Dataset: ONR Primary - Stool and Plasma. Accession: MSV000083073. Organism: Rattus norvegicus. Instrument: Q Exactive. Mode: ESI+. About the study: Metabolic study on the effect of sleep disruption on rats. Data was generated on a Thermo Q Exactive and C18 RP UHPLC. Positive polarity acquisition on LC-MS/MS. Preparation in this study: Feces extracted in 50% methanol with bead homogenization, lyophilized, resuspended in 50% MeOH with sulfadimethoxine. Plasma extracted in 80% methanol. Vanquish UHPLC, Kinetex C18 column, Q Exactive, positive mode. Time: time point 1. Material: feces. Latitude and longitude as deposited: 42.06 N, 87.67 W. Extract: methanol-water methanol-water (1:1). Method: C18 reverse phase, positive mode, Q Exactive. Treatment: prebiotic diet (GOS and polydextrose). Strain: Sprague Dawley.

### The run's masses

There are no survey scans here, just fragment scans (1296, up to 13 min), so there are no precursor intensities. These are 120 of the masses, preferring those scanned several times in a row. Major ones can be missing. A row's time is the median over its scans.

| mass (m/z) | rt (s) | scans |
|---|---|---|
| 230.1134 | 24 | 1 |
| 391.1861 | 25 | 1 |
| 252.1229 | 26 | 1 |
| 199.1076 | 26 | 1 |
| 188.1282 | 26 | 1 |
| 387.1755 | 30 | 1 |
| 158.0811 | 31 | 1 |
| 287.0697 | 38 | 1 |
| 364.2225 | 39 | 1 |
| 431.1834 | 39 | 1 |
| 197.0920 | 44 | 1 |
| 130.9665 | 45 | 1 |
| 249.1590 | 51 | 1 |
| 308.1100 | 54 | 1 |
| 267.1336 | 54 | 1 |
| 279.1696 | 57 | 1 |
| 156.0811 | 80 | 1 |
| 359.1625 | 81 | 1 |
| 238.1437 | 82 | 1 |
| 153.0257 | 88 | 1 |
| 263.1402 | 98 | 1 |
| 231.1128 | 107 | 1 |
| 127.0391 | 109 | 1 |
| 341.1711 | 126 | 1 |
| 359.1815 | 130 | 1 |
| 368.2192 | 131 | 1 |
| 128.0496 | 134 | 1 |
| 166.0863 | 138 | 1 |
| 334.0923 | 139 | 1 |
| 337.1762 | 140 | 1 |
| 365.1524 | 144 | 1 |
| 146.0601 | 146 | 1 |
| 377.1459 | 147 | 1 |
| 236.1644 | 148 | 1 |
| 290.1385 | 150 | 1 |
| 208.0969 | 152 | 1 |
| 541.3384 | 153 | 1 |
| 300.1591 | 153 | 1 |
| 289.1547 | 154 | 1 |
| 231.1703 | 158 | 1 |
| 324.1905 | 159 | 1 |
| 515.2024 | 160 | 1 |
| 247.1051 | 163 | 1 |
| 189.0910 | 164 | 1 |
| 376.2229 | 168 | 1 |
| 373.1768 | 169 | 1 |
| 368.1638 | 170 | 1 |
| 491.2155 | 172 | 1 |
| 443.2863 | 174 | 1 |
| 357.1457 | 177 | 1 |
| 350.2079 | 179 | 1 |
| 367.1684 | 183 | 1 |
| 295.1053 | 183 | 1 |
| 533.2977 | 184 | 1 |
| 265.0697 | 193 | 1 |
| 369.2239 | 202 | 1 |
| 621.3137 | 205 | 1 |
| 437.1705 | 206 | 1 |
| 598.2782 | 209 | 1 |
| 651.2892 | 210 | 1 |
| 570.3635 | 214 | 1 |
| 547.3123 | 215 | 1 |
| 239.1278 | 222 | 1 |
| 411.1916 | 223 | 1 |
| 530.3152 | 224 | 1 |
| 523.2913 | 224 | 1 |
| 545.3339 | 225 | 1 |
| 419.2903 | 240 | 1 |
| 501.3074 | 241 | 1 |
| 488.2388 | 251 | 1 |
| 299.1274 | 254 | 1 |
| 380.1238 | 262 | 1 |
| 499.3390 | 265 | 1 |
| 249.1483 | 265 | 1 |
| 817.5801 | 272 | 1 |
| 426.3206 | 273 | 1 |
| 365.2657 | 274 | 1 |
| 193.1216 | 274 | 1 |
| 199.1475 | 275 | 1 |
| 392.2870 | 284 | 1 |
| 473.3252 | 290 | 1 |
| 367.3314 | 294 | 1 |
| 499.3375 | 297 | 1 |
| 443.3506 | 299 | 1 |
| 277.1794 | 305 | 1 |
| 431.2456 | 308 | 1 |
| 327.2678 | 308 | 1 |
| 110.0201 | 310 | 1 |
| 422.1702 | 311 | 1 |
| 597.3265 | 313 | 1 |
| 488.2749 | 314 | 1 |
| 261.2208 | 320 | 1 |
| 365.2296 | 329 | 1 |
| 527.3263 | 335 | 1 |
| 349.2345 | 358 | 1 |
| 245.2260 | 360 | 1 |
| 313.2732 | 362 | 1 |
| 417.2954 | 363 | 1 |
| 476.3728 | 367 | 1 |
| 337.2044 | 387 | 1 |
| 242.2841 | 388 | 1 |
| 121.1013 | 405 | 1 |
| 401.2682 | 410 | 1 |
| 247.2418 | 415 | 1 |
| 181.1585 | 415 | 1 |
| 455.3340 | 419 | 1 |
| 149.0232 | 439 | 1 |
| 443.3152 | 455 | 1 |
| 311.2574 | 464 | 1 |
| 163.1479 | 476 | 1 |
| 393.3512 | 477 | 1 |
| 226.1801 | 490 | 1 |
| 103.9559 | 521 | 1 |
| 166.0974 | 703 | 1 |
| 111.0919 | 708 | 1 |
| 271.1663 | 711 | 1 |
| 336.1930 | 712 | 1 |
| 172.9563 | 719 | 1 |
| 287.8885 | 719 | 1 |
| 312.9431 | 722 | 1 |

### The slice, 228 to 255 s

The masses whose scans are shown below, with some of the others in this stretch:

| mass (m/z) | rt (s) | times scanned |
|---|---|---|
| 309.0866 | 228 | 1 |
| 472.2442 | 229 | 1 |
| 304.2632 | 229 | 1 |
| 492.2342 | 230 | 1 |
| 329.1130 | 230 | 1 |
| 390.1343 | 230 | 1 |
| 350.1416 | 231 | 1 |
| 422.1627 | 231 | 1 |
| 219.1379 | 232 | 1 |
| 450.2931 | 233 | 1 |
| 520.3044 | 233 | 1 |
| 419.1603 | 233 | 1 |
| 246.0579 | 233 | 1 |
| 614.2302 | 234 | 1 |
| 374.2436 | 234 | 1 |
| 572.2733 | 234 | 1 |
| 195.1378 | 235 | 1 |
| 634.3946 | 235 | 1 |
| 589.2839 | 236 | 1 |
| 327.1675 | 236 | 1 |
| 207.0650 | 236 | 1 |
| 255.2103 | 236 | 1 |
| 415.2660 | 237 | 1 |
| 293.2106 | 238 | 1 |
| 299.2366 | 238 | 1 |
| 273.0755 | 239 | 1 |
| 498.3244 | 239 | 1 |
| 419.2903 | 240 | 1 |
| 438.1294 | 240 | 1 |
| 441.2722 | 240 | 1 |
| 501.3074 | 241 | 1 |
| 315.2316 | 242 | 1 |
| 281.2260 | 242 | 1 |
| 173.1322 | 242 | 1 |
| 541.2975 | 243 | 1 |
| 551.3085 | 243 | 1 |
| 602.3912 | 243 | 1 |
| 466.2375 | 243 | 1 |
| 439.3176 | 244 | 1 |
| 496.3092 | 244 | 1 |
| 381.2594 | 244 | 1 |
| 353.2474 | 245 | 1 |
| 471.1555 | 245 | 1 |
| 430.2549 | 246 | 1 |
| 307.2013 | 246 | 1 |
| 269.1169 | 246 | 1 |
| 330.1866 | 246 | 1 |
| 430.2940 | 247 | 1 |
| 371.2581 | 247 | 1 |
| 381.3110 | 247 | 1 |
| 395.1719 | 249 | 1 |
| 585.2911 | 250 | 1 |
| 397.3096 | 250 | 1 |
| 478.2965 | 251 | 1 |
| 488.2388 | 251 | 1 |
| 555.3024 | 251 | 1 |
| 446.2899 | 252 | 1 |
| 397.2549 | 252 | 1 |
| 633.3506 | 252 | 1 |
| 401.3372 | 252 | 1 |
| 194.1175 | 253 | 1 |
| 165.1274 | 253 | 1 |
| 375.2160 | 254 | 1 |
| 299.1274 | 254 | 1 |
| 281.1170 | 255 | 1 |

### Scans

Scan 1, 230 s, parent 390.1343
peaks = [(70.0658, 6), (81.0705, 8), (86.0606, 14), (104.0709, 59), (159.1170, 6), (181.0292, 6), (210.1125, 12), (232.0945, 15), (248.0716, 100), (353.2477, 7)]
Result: By mass alone: 159.1170 C12H15+, 104.0709 C4H10NO2+, 86.0606 C4H8NO+, 81.0705 C6H9+, 70.0658 C4H8N+. Tentative formulas, best first: C18H25NNaO5S+ 0.08.

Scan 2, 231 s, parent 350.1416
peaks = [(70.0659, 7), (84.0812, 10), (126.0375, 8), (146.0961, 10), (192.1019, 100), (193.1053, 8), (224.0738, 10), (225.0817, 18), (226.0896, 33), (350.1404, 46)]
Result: Tentative formulas, best first: C18H24NO4S+ 0.87. The first would be C18H23NO4S as [M+H]+. If C18H24NO4S+: assigned product ions: 226.0896 C11H16NO2S+, 224.0738 C11H14NO2S+, 192.1019 C11H14NO2+, 146.0961 C10H12N+, 126.0375 C6H8NS+, 84.0812 C5H10N+, 70.0659 C4H8N+.

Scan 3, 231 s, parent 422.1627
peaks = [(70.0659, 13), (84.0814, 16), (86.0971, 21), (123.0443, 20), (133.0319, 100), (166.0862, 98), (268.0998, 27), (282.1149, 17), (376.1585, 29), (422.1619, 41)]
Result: Precursor loses CH2O2 to 376.1585. Tentative formulas, best first: C21H28NO6S+ 0.64. The first would be C21H27NO6S as [M+H]+. If C21H28NO6S+: fragment formulas: 376.1585 C20H26NO4S+, 268.0998 C13H18NO3S+, 166.0862 C9H12NO2+, 133.0319 C5H9O2S+, 123.0443 C7H7O2+, 86.0971 C5H12N+, 84.0814 C5H10N+, 70.0659 C4H8N+.

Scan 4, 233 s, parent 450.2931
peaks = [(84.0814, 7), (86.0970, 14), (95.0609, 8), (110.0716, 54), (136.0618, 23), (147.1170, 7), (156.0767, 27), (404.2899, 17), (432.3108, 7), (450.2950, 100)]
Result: Precursor loses CH2O2 to 404.2899. By mass alone: 156.0767 C6H10N3O2+, 147.1170 C11H15+, 136.0618 C5H6N5+, 110.0716 C5H8N3+, 95.0609 C5H7N2+, 86.0970 C5H12N+, 84.0814 C5H10N+.

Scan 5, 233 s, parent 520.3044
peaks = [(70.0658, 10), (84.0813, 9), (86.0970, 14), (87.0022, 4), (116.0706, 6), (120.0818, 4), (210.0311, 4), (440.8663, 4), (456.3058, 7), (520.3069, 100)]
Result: Best ion formula, uncertain: C27H47NNaO5S+. A better scan would help confirm this.
Assigned peaks: m/z 70.0658 C4H8N+; m/z 84.0813 C5H10N+; m/z 86.0970 C5H12N+; m/z 116.0706 C5H10NO2+; m/z 120.0818 C8H10N+; m/z 520.3069 precursor

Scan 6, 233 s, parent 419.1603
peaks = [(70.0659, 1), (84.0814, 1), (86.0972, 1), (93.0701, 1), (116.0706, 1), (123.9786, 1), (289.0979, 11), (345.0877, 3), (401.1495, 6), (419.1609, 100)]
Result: C19H28N2NaO5S+; most likely C19H28N2O5S as [M+Na]+. No structure assigned. A better scan would help confirm this.
Candidates for C19H28N2O5S [M+Na]+, with the chance of each: CC(C)(CO)C(O)C(=O)NCCC(=O)NCCSC(=O)Cc1ccccc1 (in silico): 0.17; none of these: 0.83
Assigned peaks: m/z 70.0659 C4H8N+; m/z 84.0814 C5H10N+; m/z 86.0972 C5H12N+; m/z 93.0701 C7H9+; m/z 116.0706 C5H10NO2+; m/z 289.0979 C13H18N2NaO2S+; m/z 345.0877 C15H18N2NaO4S+ (C4H10O lost); m/z 419.1609 precursor

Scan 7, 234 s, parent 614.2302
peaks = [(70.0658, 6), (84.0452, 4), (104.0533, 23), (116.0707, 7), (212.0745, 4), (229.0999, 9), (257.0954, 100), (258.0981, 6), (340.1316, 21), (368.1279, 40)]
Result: By mass alone: 116.0707 C5H10NO2+, 70.0658 C4H8N+.

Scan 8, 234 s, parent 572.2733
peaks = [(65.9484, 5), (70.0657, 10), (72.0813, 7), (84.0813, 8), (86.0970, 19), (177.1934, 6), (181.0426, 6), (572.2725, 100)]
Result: By mass alone: 86.0970 C5H12N+, 84.0813 C5H10N+, 72.0813 C4H10N+, 70.0657 C4H8N+.

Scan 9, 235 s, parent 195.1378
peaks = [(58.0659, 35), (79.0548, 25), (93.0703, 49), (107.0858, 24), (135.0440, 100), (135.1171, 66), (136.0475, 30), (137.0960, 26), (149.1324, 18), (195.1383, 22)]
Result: Composition C12H19O2+; not identified further.
Assigned peaks: m/z 79.0548 C6H7+; m/z 93.0703 C7H9+; m/z 107.0858 C8H11+ (C4H8O2 lost); m/z 135.1171 C10H15+ (C2H4O2 lost); m/z 137.0960 C9H13O+ (C3H6O lost); m/z 149.1324 C11H17+ (CH2O2 lost); m/z 195.1383 precursor

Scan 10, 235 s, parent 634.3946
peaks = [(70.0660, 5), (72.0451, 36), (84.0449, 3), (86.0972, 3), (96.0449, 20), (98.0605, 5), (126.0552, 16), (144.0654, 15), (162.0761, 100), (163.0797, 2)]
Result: By mass alone: 144.0654 C6H10NO3+, 126.0552 C6H8NO2+, 96.0449 C5H6NO+, 72.0451 C3H6NO+. Tentative formulas, best first: C35H56NO9+ 0.78.

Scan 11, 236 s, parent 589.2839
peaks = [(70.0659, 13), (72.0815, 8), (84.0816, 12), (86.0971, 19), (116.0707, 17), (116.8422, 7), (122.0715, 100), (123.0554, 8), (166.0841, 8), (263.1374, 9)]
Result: By mass alone: 123.0554 C6H7N2O+, 122.0715 C6H8N3+, 116.0707 C5H10NO2+, 86.0971 C5H12N+, 84.0816 C5H10N+, 72.0815 C4H10N+, 70.0659 C4H8N+.

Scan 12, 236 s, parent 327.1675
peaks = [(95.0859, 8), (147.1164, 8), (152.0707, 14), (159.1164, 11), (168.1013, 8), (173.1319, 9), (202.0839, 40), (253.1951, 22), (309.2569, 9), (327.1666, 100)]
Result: Best ion formula, uncertain: C17H24N2NaO3+. A better scan would help confirm this.
Assigned peaks: m/z 95.0859 C7H11+; m/z 147.1164 C11H15+; m/z 152.0707 C8H10NO2+; m/z 159.1164 C12H15+; m/z 168.1013 C9H14NO2+; m/z 173.1319 C13H17+; m/z 202.0839 C10H13NNaO2+; m/z 327.1666 precursor

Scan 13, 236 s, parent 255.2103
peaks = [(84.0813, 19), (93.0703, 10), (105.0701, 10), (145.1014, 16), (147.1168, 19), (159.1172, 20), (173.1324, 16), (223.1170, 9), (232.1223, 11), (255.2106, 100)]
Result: By mass alone: 173.1324 C13H17+, 159.1172 C12H15+, 147.1168 C11H15+, 145.1014 C11H13+, 105.0701 C8H9+, 93.0703 C7H9+.

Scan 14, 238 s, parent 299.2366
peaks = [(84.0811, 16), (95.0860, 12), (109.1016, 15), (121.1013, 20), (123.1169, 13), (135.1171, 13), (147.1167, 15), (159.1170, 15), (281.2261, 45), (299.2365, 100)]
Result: Precursor loses H2O to 281.2261. By mass alone: 159.1170 C12H15+, 147.1167 C11H15+, 135.1171 C10H15+, 123.1169 C9H15+, 121.1013 C9H13+, 109.1016 C8H13+, 95.0860 C7H11+, 84.0811 C5H10N+.

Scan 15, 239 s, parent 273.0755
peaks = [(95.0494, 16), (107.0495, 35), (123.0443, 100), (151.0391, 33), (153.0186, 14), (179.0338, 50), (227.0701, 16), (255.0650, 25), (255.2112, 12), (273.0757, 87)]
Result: Tentatively BIDD:ER0071, O=C1c2c(O)cc(O)cc2OCC1c1ccc(O)cc1 (C15H12O5, [M+H]+). Likely class: Isoflavonoids.
Candidates for C15H12O5 [M+H]+, with the chance of each: BIDD:ER0071, O=C1c2c(O)cc(O)cc2OCC1c1ccc(O)cc1: 0.51; 6-Hydroxydihydrodaidzein, O=C1c2cc(O)c(O)cc2OCC1c1ccc(O)cc1: 0.18; 8-Hydroxydihydrodaidzein, O=C1c2ccc(O)c(O)c2OCC1c1ccc(O)cc1: 0.05; 7,8-dihydroxy-3-(4-hydroxyphenyl)-3,4-dihydrochromen-2-one, O=C1Oc2c(ccc(O)c2O)CC1c1ccc(O)cc1: 0.04; none of these: 0.22
Assigned peaks: m/z 95.0494 C6H7O+; m/z 107.0495 C7H7O+; m/z 123.0443 C7H7O2+; m/z 151.0391 C8H7O3+; m/z 153.0186 C7H5O4+; m/z 179.0338 C9H7O4+ (C6H6O lost); m/z 227.0701 C14H11O3+ (CH2O2 lost); m/z 255.0650 C15H11O4+ (H2O lost); m/z 273.0757 precursor

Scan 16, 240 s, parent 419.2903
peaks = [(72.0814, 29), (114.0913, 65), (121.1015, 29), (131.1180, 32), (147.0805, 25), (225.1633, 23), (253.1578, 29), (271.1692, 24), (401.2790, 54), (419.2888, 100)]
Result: Composition C24H39N2O4+; not identified further.
Assigned peaks: m/z 72.0814 C4H10N+; m/z 114.0913 C6H12NO+; m/z 121.1015 C9H13+; m/z 131.1180 C6H15N2O+; m/z 147.0805 C10H11O+; m/z 225.1633 C17H21+; m/z 271.1692 C18H23O2+; m/z 419.2888 precursor

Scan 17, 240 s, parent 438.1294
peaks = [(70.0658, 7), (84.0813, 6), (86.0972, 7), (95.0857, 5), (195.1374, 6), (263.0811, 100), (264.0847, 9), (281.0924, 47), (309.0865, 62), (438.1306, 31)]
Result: C22H20N3O7+; most likely C22H19N3O7 as [M+H]+. No structure assigned. Likely class: Carboxylic acids and derivatives.
Candidates for C22H19N3O7 [M+H]+, with the chance of each: O=C(O)CCC(NC(=O)c1cc2c([nH]c3ccccc32)c(-c2ccc(CO)o2)n1)C(=O)O (in silico): 0.21; none of these: 0.79
Assigned peaks: m/z 70.0658 C4H8N+; m/z 84.0813 C5H10N+; m/z 95.0857 C7H11+; m/z 263.0811 C16H11N2O2+; m/z 281.0924 C16H13N2O3+; m/z 309.0865 C17H13N2O4+; m/z 438.1306 precursor

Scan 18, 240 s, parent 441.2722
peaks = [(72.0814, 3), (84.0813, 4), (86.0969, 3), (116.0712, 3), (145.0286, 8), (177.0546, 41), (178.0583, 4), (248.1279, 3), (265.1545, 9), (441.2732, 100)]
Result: C24H38N2NaO4+; most likely C24H38N2O4 as [M+Na]+. No structure assigned.
Candidates for C24H38N2O4 [M+Na]+, with the chance of each: CCCCCCCCCC(=O)NCCCCNC(=O)C=Cc1ccc(O)c(OC)c1 (in silico): 0.20; none of these: 0.80
Assigned peaks: m/z 72.0814 C4H10N+; m/z 84.0813 C5H10N+; m/z 86.0969 C5H12N+; m/z 116.0712 C5H10NO2+; m/z 145.0286 C9H5O2+; m/z 177.0546 C10H9O3+; m/z 248.1279 C14H18NO3+; m/z 265.1545 C14H21N2O3+; m/z 441.2732 precursor

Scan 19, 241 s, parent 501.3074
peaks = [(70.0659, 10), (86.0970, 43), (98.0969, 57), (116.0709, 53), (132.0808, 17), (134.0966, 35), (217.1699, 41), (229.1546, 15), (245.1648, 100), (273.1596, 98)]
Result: By mass alone: 134.0966 C9H12N+, 132.0808 C9H10N+, 116.0709 C5H10NO2+, 98.0969 C6H12N+, 86.0970 C5H12N+, 70.0659 C4H8N+.

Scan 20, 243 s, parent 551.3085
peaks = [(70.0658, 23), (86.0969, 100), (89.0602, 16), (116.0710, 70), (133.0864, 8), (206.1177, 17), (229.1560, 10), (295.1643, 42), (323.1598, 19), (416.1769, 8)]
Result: By mass alone: 133.0864 C6H13O3+, 116.0710 C5H10NO2+, 89.0602 C4H9O2+, 86.0969 C5H12N+, 70.0658 C4H8N+. Tentative formulas, best first: C30H44N2NaO6+ 0.15.

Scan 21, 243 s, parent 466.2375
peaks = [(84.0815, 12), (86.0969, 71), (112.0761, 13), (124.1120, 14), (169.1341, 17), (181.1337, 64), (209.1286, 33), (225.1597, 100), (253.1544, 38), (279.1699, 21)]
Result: By mass alone: 169.1341 C9H17N2O+, 124.1120 C8H14N+, 112.0761 C6H10NO+, 86.0969 C5H12N+, 84.0815 C5H10N+.

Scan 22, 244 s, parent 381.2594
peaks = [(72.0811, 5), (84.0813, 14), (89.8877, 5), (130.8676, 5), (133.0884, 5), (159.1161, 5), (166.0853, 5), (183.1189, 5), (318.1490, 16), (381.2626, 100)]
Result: By mass alone: 84.0813 C5H10N+, 72.0811 C4H10N+.

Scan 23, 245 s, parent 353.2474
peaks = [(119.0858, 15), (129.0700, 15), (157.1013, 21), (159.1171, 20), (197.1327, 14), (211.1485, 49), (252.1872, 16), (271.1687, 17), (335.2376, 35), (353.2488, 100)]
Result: Precursor loses H2O to 335.2376. By mass alone: 159.1171 C12H15+, 157.1013 C12H13+, 129.0700 C10H9+, 119.0858 C9H11+.

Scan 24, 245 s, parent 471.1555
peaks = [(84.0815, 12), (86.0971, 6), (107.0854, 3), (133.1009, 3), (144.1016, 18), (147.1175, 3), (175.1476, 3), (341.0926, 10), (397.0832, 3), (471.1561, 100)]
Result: By mass alone: 147.1175 C11H15+, 133.1009 C10H13+, 107.0854 C8H11+, 86.0971 C5H12N+, 84.0815 C5H10N+.

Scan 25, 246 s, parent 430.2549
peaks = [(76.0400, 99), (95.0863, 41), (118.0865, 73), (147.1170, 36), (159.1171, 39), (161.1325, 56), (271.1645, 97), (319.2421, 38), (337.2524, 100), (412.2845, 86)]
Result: By mass alone: 161.1325 C12H17+, 159.1171 C12H15+, 147.1170 C11H15+, 118.0865 C5H12NO2+, 95.0863 C7H11+, 76.0400 C2H6NO2+.

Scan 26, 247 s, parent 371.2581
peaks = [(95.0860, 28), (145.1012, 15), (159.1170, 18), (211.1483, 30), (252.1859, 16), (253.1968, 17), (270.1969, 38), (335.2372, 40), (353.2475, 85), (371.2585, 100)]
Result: C24H35O3+; most likely C24H38O5 as [M+H-2H2O]+. No structure assigned. Likely class: Steroids and steroid derivatives.
Candidates for C24H38O5 [M+H-2H2O]+, with the chance of each: CC(CCC(=O)O)C1CCC2C3C(=CC(O)C12C)C1(C)CCC(O)CC1CC3O: 0.12; CC(CCC(=O)O)C1CCC2C3C(=O)C(O)C4CC(O)CCC4(C)C3CCC12C: 0.10; CC(CCC(=O)O)C1CCC2C3C(O)C=C4CC(O)CCC4(C)C3C(O)CC12C: 0.03; none of these: 0.75
Assigned peaks: m/z 95.0860 C7H11+; m/z 145.1012 C11H13+; m/z 159.1170 C12H15+; m/z 211.1483 C16H19+; m/z 335.2372 C24H31O+ (2 H2O lost); m/z 353.2475 C24H33O2+ (H2O lost); m/z 371.2585 precursor

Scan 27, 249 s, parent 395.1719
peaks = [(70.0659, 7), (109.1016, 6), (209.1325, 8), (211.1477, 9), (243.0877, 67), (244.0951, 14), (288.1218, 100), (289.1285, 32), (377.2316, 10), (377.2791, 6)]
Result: Best ion formula, uncertain: C21H23N4O4+.
Assigned peaks: m/z 70.0659 C4H8N+; m/z 109.1016 C8H13+; m/z 209.1325 C16H17+; m/z 211.1477 C16H19+; m/z 243.0877 C12H11N4O2+; m/z 244.0951 C12H12N4O2+•; m/z 288.1218 C14H16N4O3+•

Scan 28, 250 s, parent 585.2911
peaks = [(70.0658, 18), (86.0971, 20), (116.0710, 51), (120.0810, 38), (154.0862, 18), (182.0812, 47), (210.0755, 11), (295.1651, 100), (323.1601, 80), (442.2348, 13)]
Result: C30H41N4O8+; most likely C30H40N4O8 as [M+H]+. No structure assigned.
Assigned peaks: m/z 70.0658 C4H8N+; m/z 86.0971 C5H12N+; m/z 116.0710 C5H10NO2+; m/z 120.0810 C8H10N+; m/z 154.0862 C8H12NO2+; m/z 182.0812 C9H12NO3+; m/z 210.0755 C8H10N4O3+•; m/z 295.1651 C15H23N2O4+; m/z 323.1601 C16H23N2O5+; m/z 442.2348 C24H32N3O5+

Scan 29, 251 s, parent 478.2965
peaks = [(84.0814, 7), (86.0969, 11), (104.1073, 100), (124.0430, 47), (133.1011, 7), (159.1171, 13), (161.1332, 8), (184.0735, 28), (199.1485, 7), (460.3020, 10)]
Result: Best ion formula, uncertain: C27H44NO4S+. A better scan would help confirm this.
Assigned peaks: m/z 84.0814 C5H10N+; m/z 86.0969 C5H12N+; m/z 104.1073 C5H14NO+; m/z 124.0430 C3H10NO2S+; m/z 133.1011 C10H13+; m/z 159.1171 C12H15+; m/z 161.1332 C12H17+; m/z 199.1485 C15H19+

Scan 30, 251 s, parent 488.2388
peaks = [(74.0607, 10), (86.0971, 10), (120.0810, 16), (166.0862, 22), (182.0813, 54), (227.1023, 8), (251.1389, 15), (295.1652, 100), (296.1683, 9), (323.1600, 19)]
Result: By mass alone: 120.0810 C8H10N+, 86.0971 C5H12N+, 74.0607 C3H8NO+. Tentative formulas, best first: C25H34N3O7+ 0.39.

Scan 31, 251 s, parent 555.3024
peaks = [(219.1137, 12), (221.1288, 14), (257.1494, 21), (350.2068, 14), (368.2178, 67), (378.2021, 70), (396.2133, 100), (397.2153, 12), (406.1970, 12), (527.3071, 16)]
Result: Unknown.

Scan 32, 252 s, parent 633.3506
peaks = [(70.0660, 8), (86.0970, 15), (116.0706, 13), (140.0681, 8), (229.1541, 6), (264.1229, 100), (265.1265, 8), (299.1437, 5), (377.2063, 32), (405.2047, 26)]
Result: By mass alone: 116.0706 C5H10NO2+, 86.0970 C5H12N+.

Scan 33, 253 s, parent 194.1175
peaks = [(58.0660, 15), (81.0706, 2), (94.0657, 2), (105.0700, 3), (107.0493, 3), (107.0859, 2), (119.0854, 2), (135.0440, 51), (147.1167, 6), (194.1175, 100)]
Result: Tentatively (4-carboxyphenyl)methyl-trimethylazanium, C[N+](C)(C)Cc1ccc(C(=O)O)cc1 (C11H16NO2, [M]+).
Candidates for C11H16NO2 [M]+, with the chance of each: (4-carboxyphenyl)methyl-trimethylazanium, C[N+](C)(C)Cc1ccc(C(=O)O)cc1: 0.56; (3-carboxyphenyl)methyl-trimethylazanium, C[N+](C)(C)Cc1cccc(C(=O)O)c1: 0.06; none of these: 0.38
Assigned peaks: m/z 58.0660 C3H8N+; m/z 81.0706 C6H9+; m/z 94.0657 C6H8N+; m/z 105.0700 C8H9+ (C3H7NO2 lost); m/z 107.0493 C7H7O+ (C4H9NO lost); m/z 107.0859 C8H11+ (C3H5NO2 lost); m/z 119.0854 C9H11+ (C2H5NO2 lost); m/z 135.0440 C8H7O2+ (C3H9N lost); m/z 194.1175 precursor

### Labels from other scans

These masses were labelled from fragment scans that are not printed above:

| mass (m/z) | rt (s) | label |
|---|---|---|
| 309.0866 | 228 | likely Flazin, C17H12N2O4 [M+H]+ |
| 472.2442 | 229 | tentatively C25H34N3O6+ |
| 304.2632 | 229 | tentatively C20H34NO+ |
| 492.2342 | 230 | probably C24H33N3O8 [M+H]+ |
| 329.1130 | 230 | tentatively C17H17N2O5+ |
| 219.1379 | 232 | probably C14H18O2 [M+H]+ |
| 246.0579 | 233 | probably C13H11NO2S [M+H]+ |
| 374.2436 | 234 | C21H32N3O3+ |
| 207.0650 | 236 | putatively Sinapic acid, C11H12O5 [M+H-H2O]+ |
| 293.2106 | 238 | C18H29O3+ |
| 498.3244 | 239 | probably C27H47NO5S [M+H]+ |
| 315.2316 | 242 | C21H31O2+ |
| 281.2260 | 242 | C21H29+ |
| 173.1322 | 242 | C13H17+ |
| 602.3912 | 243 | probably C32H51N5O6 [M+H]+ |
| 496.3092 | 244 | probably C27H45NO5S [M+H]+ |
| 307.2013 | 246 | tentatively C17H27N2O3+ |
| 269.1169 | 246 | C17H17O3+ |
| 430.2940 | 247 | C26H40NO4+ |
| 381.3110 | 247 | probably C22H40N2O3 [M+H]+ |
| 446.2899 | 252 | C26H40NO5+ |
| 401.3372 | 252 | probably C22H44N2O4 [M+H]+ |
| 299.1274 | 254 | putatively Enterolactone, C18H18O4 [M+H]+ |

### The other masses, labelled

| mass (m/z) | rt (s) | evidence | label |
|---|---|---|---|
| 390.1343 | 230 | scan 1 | unassigned |
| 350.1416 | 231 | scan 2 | unassigned |
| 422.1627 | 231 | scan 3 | unassigned |
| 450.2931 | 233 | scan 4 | unassigned |
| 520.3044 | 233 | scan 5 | tentatively C27H47NNaO5S+ |
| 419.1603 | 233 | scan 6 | probably C19H28N2O5S [M+Na]+ |
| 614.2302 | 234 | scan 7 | unassigned |
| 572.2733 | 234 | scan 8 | unassigned |
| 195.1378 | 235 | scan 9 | C12H19O2+ |
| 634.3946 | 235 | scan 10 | unassigned |
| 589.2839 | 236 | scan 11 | unassigned |
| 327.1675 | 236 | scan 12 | tentatively C17H24N2NaO3+ |
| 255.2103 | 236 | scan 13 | unassigned |
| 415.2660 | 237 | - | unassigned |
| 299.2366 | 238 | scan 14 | unassigned |
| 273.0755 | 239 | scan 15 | tentatively BIDD:ER0071, C15H12O5 [M+H]+ |
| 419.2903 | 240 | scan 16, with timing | probably [M+H]+ of the molecule that gives 441.2722 (C24H38N2O4) |
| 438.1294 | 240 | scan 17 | probably C22H19N3O7 [M+H]+ |
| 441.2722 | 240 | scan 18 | probably C24H38N2O4 [M+Na]+ |
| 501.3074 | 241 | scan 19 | unassigned |
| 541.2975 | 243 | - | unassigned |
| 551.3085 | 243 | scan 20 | unassigned |
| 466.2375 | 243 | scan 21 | unassigned |
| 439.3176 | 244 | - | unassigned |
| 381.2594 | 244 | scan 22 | unassigned |
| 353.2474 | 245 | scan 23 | unassigned |
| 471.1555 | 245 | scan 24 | unassigned |
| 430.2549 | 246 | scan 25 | unassigned |
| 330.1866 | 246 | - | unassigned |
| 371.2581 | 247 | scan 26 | probably C24H38O5 [M+H-2H2O]+ |
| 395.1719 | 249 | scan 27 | tentatively C21H23N4O4+ |
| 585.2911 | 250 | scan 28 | probably C30H40N4O8 [M+H]+ |
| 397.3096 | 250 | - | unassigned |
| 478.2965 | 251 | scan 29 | tentatively C27H44NO4S+ |
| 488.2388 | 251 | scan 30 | unassigned |
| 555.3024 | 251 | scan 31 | unassigned |
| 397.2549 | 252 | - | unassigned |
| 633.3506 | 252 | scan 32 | unassigned |
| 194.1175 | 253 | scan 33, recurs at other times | tentatively (4-carboxyphenyl)methyl-trimethylazanium, C11H16NO2 [M]+, usually a lab contaminant (perhaps background, or a peak's tail) |
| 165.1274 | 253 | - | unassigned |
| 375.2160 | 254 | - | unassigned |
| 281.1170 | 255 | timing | probably [M+H-H2O]+ of the molecule that gives 299.1274 (putatively Enterolactone) |

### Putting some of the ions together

- At 240 s, 2 masses probably come from one molecule, C24H38N2O4: 441.2722 [M+Na]+ and 419.2903 [M+H]+.
- At 254 s, 2 masses probably come from one molecule, putatively Enterolactone (C18H18O4): 299.1274 [M+H]+ and 281.1170 [M+H-H2O]+.